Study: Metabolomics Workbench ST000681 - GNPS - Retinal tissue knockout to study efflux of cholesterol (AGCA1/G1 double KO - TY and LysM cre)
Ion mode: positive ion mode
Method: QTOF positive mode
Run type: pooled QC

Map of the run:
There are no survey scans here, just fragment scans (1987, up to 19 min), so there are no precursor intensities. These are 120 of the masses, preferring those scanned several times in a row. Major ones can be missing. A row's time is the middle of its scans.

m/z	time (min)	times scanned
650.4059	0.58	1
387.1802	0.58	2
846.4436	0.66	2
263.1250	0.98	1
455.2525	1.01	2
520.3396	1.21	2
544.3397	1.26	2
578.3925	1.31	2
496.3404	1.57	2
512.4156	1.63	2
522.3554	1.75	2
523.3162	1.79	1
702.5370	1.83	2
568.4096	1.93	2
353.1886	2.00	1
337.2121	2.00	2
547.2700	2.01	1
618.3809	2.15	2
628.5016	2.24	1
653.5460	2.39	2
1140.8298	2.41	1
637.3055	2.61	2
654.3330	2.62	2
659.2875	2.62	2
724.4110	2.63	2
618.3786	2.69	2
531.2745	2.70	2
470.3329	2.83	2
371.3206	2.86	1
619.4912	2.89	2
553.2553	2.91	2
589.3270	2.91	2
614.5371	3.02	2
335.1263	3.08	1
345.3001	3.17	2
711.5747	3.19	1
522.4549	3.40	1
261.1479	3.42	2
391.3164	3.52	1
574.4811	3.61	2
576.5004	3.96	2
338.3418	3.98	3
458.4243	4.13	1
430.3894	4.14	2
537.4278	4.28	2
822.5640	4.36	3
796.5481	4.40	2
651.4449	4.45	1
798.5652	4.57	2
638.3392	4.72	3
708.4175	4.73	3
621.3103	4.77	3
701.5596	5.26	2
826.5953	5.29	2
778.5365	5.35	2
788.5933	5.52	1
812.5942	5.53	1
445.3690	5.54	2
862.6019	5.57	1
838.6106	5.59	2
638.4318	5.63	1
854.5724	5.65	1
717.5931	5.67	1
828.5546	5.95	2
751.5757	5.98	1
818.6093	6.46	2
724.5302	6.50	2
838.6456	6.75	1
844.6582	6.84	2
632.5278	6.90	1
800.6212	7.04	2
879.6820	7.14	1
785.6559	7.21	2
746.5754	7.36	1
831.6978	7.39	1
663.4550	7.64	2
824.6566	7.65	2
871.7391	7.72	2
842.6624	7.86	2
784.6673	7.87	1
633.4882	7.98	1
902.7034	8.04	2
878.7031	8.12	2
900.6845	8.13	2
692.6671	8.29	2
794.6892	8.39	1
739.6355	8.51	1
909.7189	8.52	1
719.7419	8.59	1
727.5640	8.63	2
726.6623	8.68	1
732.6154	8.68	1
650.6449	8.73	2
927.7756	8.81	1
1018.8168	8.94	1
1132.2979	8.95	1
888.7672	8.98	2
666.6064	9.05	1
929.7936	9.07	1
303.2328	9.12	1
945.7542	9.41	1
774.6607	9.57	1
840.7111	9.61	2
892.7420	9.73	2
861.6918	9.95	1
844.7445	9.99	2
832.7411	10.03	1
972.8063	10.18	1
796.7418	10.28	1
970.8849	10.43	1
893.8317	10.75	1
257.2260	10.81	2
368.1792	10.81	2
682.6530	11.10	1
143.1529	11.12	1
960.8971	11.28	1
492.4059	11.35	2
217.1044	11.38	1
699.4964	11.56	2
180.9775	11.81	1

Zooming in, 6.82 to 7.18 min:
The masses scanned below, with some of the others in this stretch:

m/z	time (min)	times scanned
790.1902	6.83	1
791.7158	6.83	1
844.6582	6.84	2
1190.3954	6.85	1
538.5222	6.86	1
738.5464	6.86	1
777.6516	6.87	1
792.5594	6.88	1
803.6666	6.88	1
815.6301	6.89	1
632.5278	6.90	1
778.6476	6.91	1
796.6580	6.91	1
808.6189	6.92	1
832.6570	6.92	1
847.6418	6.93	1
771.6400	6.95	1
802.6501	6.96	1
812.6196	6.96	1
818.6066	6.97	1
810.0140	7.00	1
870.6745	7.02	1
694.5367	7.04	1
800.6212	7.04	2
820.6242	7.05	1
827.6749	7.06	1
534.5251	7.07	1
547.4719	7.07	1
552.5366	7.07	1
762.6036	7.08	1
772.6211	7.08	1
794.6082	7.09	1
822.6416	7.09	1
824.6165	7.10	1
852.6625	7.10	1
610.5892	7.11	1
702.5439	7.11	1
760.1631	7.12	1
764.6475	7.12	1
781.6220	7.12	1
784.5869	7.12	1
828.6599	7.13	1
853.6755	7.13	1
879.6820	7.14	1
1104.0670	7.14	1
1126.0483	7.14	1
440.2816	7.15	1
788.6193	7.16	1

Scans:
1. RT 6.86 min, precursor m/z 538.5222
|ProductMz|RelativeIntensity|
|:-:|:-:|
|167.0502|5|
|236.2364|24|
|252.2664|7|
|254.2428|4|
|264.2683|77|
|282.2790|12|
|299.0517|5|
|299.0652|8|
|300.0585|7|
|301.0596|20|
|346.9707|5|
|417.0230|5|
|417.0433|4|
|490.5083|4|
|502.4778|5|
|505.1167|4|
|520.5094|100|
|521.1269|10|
ceramide; Cer 34:1;O2; C34H67NO3; [M+H]+.
Peak assignments: m/z 236.2364 C16H30N+ | m/z 252.2664 C17H34N+ | m/z 264.2683 C18H34N+ | m/z 282.2790 C18H36NO+ | m/z 520.5094 C34H66NO2+ (H2O lost)

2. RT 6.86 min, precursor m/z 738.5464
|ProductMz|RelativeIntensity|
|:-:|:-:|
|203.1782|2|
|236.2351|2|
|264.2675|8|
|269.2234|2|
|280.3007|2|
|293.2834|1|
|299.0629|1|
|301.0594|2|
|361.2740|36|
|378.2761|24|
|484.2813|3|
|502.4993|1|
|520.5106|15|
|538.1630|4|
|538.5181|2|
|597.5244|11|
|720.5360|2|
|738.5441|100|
Composition C42H77NO7P+; not identified further. Confidence 1.00. Class: Glycerophospholipids.
Peak assignments: m/z 203.1782 C15H23+ | m/z 236.2351 C16H30N+ | m/z 264.2675 C18H34N+ | m/z 280.3007 C19H38N+ | m/z 293.2834 C20H37O+ | m/z 301.0594 C16H14O4P+ | m/z 361.2740 C23H37O3+ | m/z 484.2813 C25H43NO6P+ | m/z 520.5106 C34H66NO2+ | m/z 538.5181 C34H68NO3+ | m/z 597.5244 C40H69O3+ (C2H8NO4P lost) | m/z 720.5360 C42H75NO6P+ (H2O lost) | m/z 738.5441 C42H77NO7P+ (precursor)

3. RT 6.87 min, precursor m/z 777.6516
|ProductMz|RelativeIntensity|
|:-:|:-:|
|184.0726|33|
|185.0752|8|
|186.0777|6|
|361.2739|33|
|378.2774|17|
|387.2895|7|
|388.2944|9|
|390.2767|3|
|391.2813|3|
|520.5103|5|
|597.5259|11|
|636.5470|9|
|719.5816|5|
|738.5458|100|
Ion formula probably C43H90N2O7P+.

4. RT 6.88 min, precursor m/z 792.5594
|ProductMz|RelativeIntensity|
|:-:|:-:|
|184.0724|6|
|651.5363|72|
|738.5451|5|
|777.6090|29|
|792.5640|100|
The ion is best explained as C45H79NO8P+.
Peak assignments: m/z 184.0724 C5H15NO4P+ | m/z 651.5363 C43H71O4+ (C2H8NO4P lost) | m/z 738.5451 C42H77NO7P+ (C3H2O lost)

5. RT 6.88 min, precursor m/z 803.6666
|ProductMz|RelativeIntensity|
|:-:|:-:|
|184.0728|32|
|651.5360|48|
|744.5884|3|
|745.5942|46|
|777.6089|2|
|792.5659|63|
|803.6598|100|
Ion formula probably C45H92N2O7P+. Confidence 0.65.
Peak assignments: m/z 184.0728 C5H15NO4P+ | m/z 651.5360 C36H76O7P+ (C9H16N2 lost) | m/z 744.5884 C42H83NO7P+ (C3H9N lost) | m/z 803.6598 C45H92N2O7P+ (precursor)

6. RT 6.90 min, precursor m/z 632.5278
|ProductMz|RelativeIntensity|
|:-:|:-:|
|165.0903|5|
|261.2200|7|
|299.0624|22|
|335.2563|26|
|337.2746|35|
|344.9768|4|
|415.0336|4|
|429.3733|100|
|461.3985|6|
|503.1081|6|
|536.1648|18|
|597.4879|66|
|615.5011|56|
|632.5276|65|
Lipid: DG 18:2_18:3 (C39H66O5, [M+NH4]+).
Peak assignments: m/z 165.0903 C10H13O2+ | m/z 261.2200 C18H29O+ | m/z 335.2563 C21H35O3+ | m/z 337.2746 C21H37O3+ | m/z 429.3733 C29H49O2+ | m/z 461.3985 C30H53O3+ (C9H17NO2 lost) | m/z 597.4879 C39H65O4+ (H2O + NH3 lost) | m/z 615.5011 C39H67O5+ (NH3 lost) | m/z 632.5276 C39H70NO5+ (precursor)

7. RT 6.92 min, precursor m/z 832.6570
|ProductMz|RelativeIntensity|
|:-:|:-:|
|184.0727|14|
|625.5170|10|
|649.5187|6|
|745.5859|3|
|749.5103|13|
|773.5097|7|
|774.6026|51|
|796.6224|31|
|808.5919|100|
Ion formula probably C45H91N3O8P+. This ion alone may not settle the call. Some main peaks are unassigned, so the spectrum may be mixed.

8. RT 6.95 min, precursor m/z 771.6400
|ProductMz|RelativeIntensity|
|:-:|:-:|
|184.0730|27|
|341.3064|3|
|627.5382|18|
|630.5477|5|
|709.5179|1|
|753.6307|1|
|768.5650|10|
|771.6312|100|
sphingomyelin; SM 39:2;O2; C44H87N2O6P; [M+H]+.
Peak assignments: m/z 184.0730 C5H15NO4P+ | m/z 771.6312 C44H88N2O6P+ (precursor)

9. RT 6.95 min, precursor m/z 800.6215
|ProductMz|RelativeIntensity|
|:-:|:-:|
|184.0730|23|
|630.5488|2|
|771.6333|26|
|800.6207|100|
Ion formula probably C45H87NO8P+.

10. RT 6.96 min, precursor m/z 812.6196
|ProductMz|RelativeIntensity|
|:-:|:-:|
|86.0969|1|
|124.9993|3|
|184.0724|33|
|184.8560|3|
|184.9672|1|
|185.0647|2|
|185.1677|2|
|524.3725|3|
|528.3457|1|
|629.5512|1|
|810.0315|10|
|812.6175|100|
PC 38:3, C46H86NO8P, [M+H]+; phosphatidylcholine by its class-specific fragments.
Peak assignments: m/z 124.9993 C2H6O4P+ | m/z 184.0724 C5H15NO4P+ | m/z 524.3725 C26H55NO7P+ | m/z 812.6175 C46H87NO8P+ (precursor)

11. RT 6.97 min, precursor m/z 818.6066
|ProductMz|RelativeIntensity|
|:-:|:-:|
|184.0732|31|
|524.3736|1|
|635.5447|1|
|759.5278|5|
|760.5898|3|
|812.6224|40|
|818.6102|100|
Ion formula probably C48H85NO7P+.

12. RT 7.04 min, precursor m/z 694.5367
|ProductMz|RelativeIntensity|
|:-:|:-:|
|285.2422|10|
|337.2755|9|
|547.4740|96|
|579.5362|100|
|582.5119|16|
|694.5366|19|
Composition C37H77NO8P+; not identified further. Confidence 0.91. Class: Glycerophospholipids. This scan alone may not settle the call.
Peak assignments: m/z 285.2422 C17H33O3+ | m/z 547.4740 C35H63O4+ | m/z 694.5366 C37H77NO8P+ (precursor)

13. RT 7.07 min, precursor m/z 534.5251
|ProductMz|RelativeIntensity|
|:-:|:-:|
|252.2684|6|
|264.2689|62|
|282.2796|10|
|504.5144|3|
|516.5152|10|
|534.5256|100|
Composition C35H68NO2+; not identified further. Confidence 1.00. Class: Sphingolipids.
Peak assignments: m/z 252.2684 C17H34N+ | m/z 264.2689 C18H34N+ | m/z 282.2796 C18H36NO+ | m/z 504.5144 C34H66NO+ (CH2O lost) | m/z 516.5152 C35H66NO+ (H2O lost) | m/z 534.5256 C35H68NO2+ (precursor)

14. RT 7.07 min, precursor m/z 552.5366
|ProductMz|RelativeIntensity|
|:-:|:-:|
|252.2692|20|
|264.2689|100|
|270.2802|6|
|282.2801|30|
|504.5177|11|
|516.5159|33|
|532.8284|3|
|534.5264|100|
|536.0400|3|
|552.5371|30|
Lipid: Cer 18:1;O2/17:0 (C35H69NO3, [M+H]+).
Peak assignments: m/z 252.2692 C17H34N+ | m/z 264.2689 C18H34N+ | m/z 270.2802 C17H36NO+ | m/z 282.2801 C18H36NO+ | m/z 516.5159 C35H66NO+ (2 H2O lost) | m/z 534.5264 C35H68NO2+ (H2O lost) | m/z 552.5371 C35H70NO3+ (precursor)

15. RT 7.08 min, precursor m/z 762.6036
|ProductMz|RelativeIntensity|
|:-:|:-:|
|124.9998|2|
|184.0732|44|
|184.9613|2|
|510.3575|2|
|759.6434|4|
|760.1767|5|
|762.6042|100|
Fragments are those of a phosphatidylcholine. Mass fits PC 34:0, C42H84NO8P, as [M+H]+.
Peak assignments: m/z 124.9998 C2H6O4P+ | m/z 184.0732 C5H15NO4P+ | m/z 762.6042 C42H85NO8P+ (precursor)

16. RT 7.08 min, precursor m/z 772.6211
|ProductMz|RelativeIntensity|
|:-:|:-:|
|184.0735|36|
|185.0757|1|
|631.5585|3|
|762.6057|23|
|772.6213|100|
[M+H]+ of PC O-36:2, C44H86NO7P (rule-based lipid annotation).
Peak assignments: m/z 184.0735 C5H15NO4P+ | m/z 772.6213 C44H87NO7P+ (precursor)

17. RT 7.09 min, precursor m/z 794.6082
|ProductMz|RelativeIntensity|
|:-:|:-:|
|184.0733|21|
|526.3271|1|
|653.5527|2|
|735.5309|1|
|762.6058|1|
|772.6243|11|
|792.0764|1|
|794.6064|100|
Elutes with scan 16, and together they fit one molecule, C44H86NO7P, as [M+H]+ there and [M+Na]+ here. Going by this scan only: Likely formula C46H84NO7P ([M+H]+, ion C46H85NO7P+). Confidence 0.94. Class: Glycerophospholipids.
Peak assignments: m/z 184.0733 C5H15NO4P+ | m/z 526.3271 C28H49NO6P+ | m/z 653.5527 C43H73O4+ | m/z 735.5309 C43H76O7P+ (C3H9N lost) | m/z 794.6064 C46H85NO7P+ (precursor)

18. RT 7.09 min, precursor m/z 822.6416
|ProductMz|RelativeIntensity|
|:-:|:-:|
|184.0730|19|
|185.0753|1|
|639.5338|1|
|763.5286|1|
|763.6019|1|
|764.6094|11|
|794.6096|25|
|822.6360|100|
Level 3: PC O-40:5 | C48H88NO7P | [M+H]+.
Peak assignments: m/z 184.0730 C5H15NO4P+ | m/z 763.6019 C46H84O6P+ (C2H5NO lost) | m/z 794.6096 C46H85NO7P+ (C2H4 lost) | m/z 822.6360 C48H89NO7P+ (precursor)

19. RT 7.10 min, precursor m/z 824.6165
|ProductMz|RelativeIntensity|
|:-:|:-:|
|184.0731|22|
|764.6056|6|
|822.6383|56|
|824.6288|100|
Composition C47H87NO8P+; not identified further.

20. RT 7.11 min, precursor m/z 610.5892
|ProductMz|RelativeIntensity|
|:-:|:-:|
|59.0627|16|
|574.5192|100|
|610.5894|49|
Reads as inorganic or metal-containing ion. Confidence 0.80.

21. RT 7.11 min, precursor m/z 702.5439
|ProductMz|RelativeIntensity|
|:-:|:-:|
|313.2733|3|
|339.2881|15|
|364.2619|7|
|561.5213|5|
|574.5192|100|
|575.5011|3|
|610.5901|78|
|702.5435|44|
Likely formula C39H76NO7P ([M+H]+, ion C39H77NO7P+). Confidence 0.92. Class: Glycerophospholipids.
Peak assignments: m/z 339.2881 C21H39O3+ | m/z 561.5213 C37H69O3+ (C2H8NO4P lost) | m/z 574.5192 C37H68NO3+ | m/z 702.5435 C39H77NO7P+ (precursor)

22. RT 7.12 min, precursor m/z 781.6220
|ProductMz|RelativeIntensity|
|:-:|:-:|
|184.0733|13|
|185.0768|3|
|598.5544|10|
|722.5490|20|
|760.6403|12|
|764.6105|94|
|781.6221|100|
Tentatively the lipid SM 38:1;O2 (C43H87N2O6P, [M+Na]+). Confidence 0.64.
Peak assignments: m/z 722.5490 C40H78NNaO6P+ (C3H9N lost) | m/z 781.6221 C43H87N2NaO6P+ (precursor)

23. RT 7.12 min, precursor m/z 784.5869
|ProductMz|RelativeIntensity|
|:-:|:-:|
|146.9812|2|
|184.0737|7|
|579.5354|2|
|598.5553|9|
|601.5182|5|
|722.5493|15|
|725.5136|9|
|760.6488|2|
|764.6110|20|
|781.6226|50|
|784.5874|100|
Appears at about the same time as scan 15, and the two masses fit one molecule, C42H84NO8P, as [M+H]+ there and [M+Na]+ here. So this ion is probably C42H84NNaO8P+.

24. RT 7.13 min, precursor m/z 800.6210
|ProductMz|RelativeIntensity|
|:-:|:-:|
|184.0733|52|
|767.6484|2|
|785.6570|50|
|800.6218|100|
Ion formula probably C45H87NO8P+. Confidence 0.81. Class: Glycerophospholipids.
Peak assignments: m/z 184.0733 C5H15NO4P+ | m/z 800.6218 C45H87NO8P+ (precursor)

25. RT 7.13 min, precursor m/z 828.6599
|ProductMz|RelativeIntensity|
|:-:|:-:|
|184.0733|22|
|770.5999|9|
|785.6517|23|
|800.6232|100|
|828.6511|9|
Mass differences fit C2H4 to 800.6232, HNCO to 785.6517.

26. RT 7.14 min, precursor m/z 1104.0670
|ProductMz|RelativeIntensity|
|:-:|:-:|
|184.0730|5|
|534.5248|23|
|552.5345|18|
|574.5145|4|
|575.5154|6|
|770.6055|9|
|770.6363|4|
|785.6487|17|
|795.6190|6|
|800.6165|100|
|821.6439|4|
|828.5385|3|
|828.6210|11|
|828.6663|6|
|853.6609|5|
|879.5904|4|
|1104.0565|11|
Elutes with scan 14, and the two masses fit one molecule, C35H69NO3, as [M+H]+ there and [2M+H]+ here. That would make the ion C70H139N2O6+.

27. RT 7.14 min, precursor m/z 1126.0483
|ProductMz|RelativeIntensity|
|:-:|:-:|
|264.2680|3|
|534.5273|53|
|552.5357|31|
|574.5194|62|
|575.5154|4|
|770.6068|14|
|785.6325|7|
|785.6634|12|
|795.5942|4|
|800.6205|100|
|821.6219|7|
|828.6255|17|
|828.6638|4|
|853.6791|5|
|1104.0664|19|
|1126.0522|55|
Appears at about the same time as scan 14, and together they fit one molecule, C35H69NO3, as [M+H]+ there and [2M+Na]+ here. The ion is then C70H138N2NaO6+.

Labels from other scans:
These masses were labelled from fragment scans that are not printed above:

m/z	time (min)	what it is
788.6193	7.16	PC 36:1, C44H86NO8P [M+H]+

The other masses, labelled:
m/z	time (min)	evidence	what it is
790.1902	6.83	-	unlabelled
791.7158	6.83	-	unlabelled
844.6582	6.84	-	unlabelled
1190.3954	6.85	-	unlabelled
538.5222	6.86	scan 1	Cer 34:1;O2, C34H67NO3 [M+H]+
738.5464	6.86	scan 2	C42H77NO7P+
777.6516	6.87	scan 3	tentatively C43H90N2O7P+
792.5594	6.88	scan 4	C45H79NO8P+
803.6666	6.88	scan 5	tentatively C45H92N2O7P+
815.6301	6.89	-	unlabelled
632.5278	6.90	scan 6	DG 18:2_18:3, C39H66O5 [M+NH4]+
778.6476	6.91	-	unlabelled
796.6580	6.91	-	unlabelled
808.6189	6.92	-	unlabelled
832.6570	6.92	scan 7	tentatively C45H91N3O8P+ (the spectrum may be mixed)
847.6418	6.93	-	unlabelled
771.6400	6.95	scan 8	SM 39:2;O2, C44H87N2O6P [M+H]+
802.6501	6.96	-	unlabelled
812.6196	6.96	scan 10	PC 38:3, C46H86NO8P [M+H]+
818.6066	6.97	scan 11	tentatively C48H85NO7P+
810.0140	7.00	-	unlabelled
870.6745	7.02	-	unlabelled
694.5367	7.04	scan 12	probably C37H77NO8P+
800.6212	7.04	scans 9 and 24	tentatively C45H87NO8P+
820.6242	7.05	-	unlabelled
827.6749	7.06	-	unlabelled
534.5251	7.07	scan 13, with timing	probably [M+H-H2O]+ of the molecule that gives 552.5366 (Cer 18:1;O2/17:0)
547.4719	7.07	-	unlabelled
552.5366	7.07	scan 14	Cer 18:1;O2/17:0, C35H69NO3 [M+H]+
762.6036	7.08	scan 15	PC 34:0, C42H84NO8P [M+H]+
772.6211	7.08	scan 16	PC O-36:2, C44H86NO7P [M+H]+
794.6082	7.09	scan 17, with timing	probably C46H84NO7P [M+H]+, though it may just be [M+Na]+ of the molecule that gives 772.6211 (PC O-36:2)
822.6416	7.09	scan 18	PC O-40:5, C48H88NO7P [M+H]+
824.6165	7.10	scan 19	probably C47H87NO8P+
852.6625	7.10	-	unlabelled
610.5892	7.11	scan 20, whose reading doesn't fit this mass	unlabelled
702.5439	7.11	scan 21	probably C39H76NO7P [M+H]+
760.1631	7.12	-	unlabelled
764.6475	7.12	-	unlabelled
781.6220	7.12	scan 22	tentatively SM 38:1;O2, C43H87N2O6P [M+Na]+
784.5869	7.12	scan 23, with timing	probably [M+Na]+ of the molecule that gives 762.6036 (PC 34:0)
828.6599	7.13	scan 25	unlabelled
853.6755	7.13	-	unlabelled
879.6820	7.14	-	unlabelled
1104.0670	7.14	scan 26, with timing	probably [2M+H]+ of the molecule that gives 552.5366 (Cer 18:1;O2/17:0)
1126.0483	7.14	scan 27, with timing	probably [2M+Na]+ of the molecule that gives 552.5366 (Cer 18:1;O2/17:0)
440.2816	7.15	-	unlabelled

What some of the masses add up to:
- At 7.07 min, 4 masses probably come from one molecule, Cer 18:1;O2/17:0 (C35H69NO3): 552.5366 [M+H]+, 534.5251 [M+H-H2O]+, 1104.0670 [2M+H]+ and 1126.0483 [2M+Na]+.
- At 7.08 min, 2 masses probably come from one molecule, PC 34:0 (C42H84NO8P): 762.6036 [M+H]+ and 784.5869 [M+Na]+.